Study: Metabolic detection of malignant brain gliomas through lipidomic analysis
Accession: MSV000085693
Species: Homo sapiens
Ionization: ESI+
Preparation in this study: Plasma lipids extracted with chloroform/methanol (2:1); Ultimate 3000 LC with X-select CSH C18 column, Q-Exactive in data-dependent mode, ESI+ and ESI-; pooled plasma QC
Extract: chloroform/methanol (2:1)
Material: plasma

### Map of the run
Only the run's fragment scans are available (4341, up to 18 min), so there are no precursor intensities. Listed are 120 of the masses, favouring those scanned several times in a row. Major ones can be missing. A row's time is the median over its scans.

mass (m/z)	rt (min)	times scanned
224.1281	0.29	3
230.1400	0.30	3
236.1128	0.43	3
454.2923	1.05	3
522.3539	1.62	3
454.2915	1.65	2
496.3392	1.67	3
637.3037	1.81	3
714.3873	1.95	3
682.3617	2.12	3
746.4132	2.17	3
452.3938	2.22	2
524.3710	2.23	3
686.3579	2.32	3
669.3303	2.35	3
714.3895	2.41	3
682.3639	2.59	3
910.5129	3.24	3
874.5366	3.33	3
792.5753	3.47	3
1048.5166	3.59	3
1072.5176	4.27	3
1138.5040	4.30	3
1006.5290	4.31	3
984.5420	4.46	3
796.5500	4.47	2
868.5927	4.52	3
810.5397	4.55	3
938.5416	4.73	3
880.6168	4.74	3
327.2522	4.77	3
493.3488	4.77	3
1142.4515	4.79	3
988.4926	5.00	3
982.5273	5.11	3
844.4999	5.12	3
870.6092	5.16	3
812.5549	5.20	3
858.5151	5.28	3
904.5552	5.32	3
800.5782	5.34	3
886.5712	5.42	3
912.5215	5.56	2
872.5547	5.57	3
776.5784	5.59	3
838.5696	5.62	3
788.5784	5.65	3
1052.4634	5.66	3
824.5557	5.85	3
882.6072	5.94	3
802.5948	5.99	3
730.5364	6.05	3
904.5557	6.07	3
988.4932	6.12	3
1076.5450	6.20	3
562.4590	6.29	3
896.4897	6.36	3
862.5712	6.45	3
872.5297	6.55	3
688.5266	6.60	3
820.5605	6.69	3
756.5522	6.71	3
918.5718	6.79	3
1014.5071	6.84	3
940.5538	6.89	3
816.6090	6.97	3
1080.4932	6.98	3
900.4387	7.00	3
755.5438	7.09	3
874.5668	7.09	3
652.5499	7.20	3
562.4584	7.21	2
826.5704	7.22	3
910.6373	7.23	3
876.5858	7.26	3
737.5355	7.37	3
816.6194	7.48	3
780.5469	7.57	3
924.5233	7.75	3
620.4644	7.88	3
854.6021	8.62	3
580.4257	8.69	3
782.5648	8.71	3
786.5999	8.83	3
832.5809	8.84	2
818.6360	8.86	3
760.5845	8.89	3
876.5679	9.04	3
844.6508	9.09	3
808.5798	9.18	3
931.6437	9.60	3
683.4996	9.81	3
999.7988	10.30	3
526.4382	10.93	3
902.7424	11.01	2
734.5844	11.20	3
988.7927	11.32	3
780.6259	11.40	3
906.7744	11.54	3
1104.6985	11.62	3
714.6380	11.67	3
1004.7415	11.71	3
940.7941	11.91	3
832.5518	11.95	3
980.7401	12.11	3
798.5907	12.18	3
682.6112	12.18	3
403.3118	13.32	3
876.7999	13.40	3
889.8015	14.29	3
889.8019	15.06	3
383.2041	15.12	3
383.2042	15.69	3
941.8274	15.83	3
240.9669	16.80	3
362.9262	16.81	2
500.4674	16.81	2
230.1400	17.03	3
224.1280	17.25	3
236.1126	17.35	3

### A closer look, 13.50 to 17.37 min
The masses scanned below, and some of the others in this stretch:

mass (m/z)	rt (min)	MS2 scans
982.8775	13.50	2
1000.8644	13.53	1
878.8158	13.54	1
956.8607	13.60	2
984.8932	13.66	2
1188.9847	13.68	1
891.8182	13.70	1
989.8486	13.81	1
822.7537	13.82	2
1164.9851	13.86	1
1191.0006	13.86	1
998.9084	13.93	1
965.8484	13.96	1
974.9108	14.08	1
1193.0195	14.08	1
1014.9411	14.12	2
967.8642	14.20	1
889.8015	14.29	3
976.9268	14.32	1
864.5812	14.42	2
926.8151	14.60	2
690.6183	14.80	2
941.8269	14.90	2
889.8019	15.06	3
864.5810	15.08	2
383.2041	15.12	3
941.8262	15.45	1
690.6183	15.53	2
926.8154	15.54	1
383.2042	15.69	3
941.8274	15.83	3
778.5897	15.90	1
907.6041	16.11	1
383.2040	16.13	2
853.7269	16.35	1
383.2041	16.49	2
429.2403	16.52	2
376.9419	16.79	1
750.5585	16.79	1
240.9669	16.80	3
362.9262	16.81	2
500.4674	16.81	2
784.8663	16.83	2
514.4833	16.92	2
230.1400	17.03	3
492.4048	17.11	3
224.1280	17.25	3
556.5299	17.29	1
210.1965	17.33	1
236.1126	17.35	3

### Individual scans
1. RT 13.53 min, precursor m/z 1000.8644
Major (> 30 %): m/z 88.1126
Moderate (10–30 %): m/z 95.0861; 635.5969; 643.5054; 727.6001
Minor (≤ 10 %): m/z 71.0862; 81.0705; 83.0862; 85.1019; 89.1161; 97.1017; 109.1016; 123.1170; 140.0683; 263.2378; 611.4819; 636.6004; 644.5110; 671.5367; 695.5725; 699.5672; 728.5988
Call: Low-mass fragments fit 109.1016 C8H13+, 95.0861 C7H11+, 88.1126 C5H14N+, 85.1019 C6H13+, 83.0862 C6H11+, 81.0705 C6H9+, 71.0862 C5H11+. No formula scored well. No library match.

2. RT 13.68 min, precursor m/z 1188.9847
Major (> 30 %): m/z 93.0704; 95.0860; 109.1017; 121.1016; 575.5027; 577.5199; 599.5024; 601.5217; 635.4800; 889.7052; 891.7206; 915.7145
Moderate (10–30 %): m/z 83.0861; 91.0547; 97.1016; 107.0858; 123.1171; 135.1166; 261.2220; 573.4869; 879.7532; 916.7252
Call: Low-mass fragments fit 135.1166 C10H15+, 123.1171 C9H15+, 121.1016 C9H13+, 109.1017 C8H13+, 107.0858 C8H11+, 97.1016 C7H13+, 95.0860 C7H11+, 93.0704 C7H9+, 91.0547 C7H7+, 83.0861 C6H11+. Often a marker: 91.0547 (benzyl or tropylium); isomers are possible. No formula scored well. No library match.

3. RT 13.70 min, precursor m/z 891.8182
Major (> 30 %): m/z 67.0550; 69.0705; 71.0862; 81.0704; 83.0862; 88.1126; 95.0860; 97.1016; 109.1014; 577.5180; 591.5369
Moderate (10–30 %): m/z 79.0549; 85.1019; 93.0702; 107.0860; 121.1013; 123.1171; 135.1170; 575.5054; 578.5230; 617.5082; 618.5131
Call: The ion is C56H108NO6+. What was isolated is the M+1 isotope of that ion. Confidence 0.94.

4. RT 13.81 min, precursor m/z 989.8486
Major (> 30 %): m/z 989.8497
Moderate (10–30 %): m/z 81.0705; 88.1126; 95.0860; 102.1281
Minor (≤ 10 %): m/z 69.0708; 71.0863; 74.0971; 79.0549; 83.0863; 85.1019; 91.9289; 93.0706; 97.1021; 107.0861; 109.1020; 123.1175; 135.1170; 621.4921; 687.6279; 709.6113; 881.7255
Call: The ion is C63H114NaO6+.

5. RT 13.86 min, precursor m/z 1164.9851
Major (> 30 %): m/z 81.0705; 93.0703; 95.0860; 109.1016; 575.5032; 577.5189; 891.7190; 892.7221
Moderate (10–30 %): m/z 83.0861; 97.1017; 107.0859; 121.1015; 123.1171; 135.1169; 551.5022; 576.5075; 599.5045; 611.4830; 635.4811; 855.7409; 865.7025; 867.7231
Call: Low-mass fragments fit 135.1169 C10H15+, 123.1171 C9H15+, 121.1015 C9H13+, 109.1016 C8H13+, 107.0859 C8H11+, 97.1017 C7H13+, 95.0860 C7H11+, 93.0703 C7H9+, 83.0861 C6H11+, 81.0705 C6H9+. No formula scored well. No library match.

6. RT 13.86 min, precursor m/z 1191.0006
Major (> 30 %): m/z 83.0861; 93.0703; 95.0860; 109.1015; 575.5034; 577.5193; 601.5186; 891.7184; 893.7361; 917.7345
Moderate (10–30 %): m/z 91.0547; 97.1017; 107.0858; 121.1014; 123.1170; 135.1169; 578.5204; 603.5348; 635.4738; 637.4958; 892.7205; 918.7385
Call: Low-mass fragments fit 135.1169 C10H15+, 123.1170 C9H15+, 121.1014 C9H13+, 109.1015 C8H13+, 107.0858 C8H11+, 97.1017 C7H13+, 95.0860 C7H11+, 93.0703 C7H9+, 91.0547 C7H7+, 83.0861 C6H11+. Often a marker: 91.0547 (benzyl or tropylium); isomers are possible. No formula scored well. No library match.

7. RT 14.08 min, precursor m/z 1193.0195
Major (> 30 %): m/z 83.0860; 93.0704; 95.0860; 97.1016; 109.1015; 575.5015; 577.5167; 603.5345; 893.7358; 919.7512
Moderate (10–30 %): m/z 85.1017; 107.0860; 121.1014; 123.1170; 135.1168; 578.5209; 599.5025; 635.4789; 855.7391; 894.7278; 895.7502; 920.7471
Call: Low-mass fragments fit 135.1168 C10H15+, 123.1170 C9H15+, 121.1014 C9H13+, 109.1015 C8H13+, 107.0860 C8H11+, 97.1016 C7H13+, 95.0860 C7H11+, 93.0704 C7H9+, 85.1017 C6H13+, 83.0860 C6H11+. No formula scored well. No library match.

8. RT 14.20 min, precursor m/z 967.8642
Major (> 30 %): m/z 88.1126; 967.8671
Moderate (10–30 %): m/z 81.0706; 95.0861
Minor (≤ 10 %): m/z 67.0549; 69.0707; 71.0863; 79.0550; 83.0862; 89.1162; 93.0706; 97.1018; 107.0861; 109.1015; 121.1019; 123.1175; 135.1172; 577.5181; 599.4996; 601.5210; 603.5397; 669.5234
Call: The ion is C61H116NaO6+. This ion alone may not settle the call. Some main peaks are unassigned, so the spectrum may be mixed.

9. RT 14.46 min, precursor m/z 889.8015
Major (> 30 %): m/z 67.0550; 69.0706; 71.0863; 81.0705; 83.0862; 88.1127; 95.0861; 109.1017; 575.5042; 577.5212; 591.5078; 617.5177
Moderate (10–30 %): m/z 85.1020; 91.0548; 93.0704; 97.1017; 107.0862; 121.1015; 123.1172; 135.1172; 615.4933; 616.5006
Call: Best ion formula, uncertain: C55H105N2O6+. This ion alone may not settle the call. Confidence 0.68.
Peak assignments: 67.0550 = C5H7+; 69.0706 = C5H9+; 71.0863 = C5H11+; 81.0705 = C6H9+; 83.0862 = C6H11+; 85.1020 = C6H13+; 88.1127 = C5H14N+; 91.0548 = C7H7+; 93.0704 = C7H9+; 95.0861 = C7H11+; 97.1017 = C7H13+; 107.0862 = C8H11+; 109.1017 = C8H13+; 121.1015 = C9H13+; 123.1172 = C9H15+; 135.1172 = C10H15+; 577.5212 = C37H69O4+; 591.5078 = C36H67N2O4+; 617.5177 = C39H69O5+

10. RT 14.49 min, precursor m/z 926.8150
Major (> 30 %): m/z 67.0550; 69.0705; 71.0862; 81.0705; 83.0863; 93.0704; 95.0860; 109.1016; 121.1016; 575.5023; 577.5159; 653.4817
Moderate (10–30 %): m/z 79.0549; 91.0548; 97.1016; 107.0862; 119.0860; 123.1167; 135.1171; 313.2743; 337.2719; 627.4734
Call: Best ion formula, uncertain: C59H108NO6+.
Peak assignments: 67.0550 = C5H7+; 69.0705 = C5H9+; 71.0862 = C5H11+; 79.0549 = C6H7+; 81.0705 = C6H9+; 83.0863 = C6H11+; 91.0548 = C7H7+; 93.0704 = C7H9+; 95.0860 = C7H11+; 97.1016 = C7H13+; 107.0862 = C8H11+; 109.1016 = C8H13+; 119.0860 = C9H11+; 121.1016 = C9H13+; 123.1167 = C9H15+; 135.1171 = C10H15+; 313.2743 = C19H37O3+; 575.5023 = C37H67O4+

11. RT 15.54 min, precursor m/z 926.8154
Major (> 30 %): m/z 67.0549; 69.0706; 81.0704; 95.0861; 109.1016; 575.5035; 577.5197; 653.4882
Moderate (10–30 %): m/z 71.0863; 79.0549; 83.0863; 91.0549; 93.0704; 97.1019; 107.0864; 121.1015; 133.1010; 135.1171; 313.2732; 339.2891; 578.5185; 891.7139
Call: Best ion formula, uncertain: C59H108NO6+.
Peak assignments: 67.0549 = C5H7+; 69.0706 = C5H9+; 71.0863 = C5H11+; 79.0549 = C6H7+; 81.0704 = C6H9+; 83.0863 = C6H11+; 91.0549 = C7H7+; 93.0704 = C7H9+; 95.0861 = C7H11+; 97.1019 = C7H13+; 107.0864 = C8H11+; 109.1016 = C8H13+; 121.1015 = C9H13+; 133.1010 = C10H13+; 135.1171 = C10H15+; 313.2732 = C19H37O3+; 339.2891 = C21H39O3+; 575.5035 = C37H67O4+; 577.5197 = C37H69O4+; 578.5185 = C36H68NO4+

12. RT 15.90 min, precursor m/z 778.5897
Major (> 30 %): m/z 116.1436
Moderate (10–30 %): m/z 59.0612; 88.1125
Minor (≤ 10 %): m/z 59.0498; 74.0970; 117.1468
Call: Low-mass fragments fit 116.1436 C7H18N+, 88.1125 C5H14N+, 74.0970 C4H12N+, 59.0612 C2H7N2+, 59.0498 C3H7O+. No formula scored well. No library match.

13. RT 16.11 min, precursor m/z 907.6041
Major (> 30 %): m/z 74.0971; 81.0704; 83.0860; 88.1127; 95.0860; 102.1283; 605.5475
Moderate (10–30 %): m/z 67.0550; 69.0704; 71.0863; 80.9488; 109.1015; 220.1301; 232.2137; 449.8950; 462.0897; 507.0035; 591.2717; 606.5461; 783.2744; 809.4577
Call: Low-mass fragments fit 109.1015 C8H13+, 102.1283 C6H16N+, 95.0860 C7H11+, 88.1127 C5H14N+, 83.0860 C6H11+, 81.0704 C6H9+, 74.0971 C4H12N+, 71.0863 C5H11+, 69.0704 C5H9+, 67.0550 C5H7+. No formula scored well. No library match.

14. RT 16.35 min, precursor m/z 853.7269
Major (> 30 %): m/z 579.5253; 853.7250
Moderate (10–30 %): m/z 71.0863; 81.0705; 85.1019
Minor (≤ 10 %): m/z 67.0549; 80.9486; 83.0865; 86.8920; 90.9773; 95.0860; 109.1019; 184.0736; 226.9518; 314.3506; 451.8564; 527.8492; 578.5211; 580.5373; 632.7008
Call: The ion is C53H98NaO6+. This ion alone may not settle the call.

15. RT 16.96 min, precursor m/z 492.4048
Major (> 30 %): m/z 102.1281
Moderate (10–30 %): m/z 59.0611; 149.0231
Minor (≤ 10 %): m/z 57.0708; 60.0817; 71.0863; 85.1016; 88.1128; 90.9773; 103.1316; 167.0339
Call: Best ion formula, uncertain: C30H54NO4+. Confidence 0.81.
Peak assignments: 85.1016 = C6H13+; 149.0231 = C8H5O3+

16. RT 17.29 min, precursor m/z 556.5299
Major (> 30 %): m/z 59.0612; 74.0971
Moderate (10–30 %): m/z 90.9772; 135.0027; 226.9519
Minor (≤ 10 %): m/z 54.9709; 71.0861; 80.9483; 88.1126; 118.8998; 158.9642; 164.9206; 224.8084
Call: Low-mass fragments fit 88.1126 C5H14N+, 74.0971 C4H12N+, 71.0861 C5H11+, 59.0612 C2H7N2+. No formula scored well. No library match.

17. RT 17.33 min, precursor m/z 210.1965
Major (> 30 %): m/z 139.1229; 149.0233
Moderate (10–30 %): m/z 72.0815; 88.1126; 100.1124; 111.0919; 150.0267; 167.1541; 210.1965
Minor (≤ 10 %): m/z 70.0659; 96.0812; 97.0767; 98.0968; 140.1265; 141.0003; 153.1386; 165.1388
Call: Best ion formula, uncertain: C12H24N3+. Confidence 0.57.
Peak assignments: 72.0815 = C4H10N+; 88.1126 = C5H14N+; 96.0812 = C6H10N+; 97.0767 = C5H9N2+; 98.0968 = C6H12N+; 100.1124 = C6H14N+; 111.0919 = C6H11N2+ (loss of C6H13N); 139.1229 = C8H15N2+ (loss of C4H9N); 153.1386 = C9H17N2+ (loss of C3H7N); 167.1541 = C10H19N2+ (loss of C2H5N); 210.1965 = C12H24N3+ (precursor)

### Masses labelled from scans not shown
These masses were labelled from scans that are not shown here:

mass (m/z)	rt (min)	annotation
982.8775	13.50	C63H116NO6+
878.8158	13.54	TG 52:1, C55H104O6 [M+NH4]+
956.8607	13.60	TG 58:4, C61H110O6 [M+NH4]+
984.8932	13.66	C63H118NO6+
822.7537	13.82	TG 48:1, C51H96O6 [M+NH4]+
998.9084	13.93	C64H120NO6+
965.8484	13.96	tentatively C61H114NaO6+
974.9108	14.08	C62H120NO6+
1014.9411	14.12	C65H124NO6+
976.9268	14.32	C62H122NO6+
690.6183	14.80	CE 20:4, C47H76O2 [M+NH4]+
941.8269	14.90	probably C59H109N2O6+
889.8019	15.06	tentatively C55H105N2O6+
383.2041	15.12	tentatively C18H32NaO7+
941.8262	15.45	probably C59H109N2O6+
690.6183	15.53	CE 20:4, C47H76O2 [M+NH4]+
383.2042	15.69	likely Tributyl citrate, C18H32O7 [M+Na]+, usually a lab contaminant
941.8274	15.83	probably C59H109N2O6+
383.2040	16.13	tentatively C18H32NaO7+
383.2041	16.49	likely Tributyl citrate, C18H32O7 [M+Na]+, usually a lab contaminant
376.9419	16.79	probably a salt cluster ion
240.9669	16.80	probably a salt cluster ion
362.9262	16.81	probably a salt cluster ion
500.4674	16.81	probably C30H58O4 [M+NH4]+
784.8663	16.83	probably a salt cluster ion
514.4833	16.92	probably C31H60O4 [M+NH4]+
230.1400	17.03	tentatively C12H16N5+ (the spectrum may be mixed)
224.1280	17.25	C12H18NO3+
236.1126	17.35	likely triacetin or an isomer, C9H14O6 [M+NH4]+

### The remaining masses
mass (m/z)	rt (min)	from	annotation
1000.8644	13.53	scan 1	unassigned
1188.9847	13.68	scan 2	unassigned
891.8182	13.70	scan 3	perhaps an isotope peak of C56H108NO6+
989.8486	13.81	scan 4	probably C63H114NaO6+
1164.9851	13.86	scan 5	unassigned
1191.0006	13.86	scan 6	unassigned
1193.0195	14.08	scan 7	unassigned
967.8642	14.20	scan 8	probably C61H116NaO6+ (the spectrum may be mixed)
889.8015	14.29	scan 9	tentatively C55H105N2O6+
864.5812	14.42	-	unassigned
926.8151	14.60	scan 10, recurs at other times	tentatively C59H108NO6+ (perhaps background, or a peak's tail)
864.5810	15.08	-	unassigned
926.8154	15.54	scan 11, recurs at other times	tentatively C59H108NO6+ (perhaps background, or a peak's tail)
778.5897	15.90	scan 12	unassigned
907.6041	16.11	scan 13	unassigned
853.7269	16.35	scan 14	probably C53H98NaO6+
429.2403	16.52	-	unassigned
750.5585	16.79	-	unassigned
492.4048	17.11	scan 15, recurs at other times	tentatively C30H54NO4+ (perhaps background, or a peak's tail)
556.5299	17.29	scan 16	unassigned
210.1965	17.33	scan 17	tentatively C12H24N3+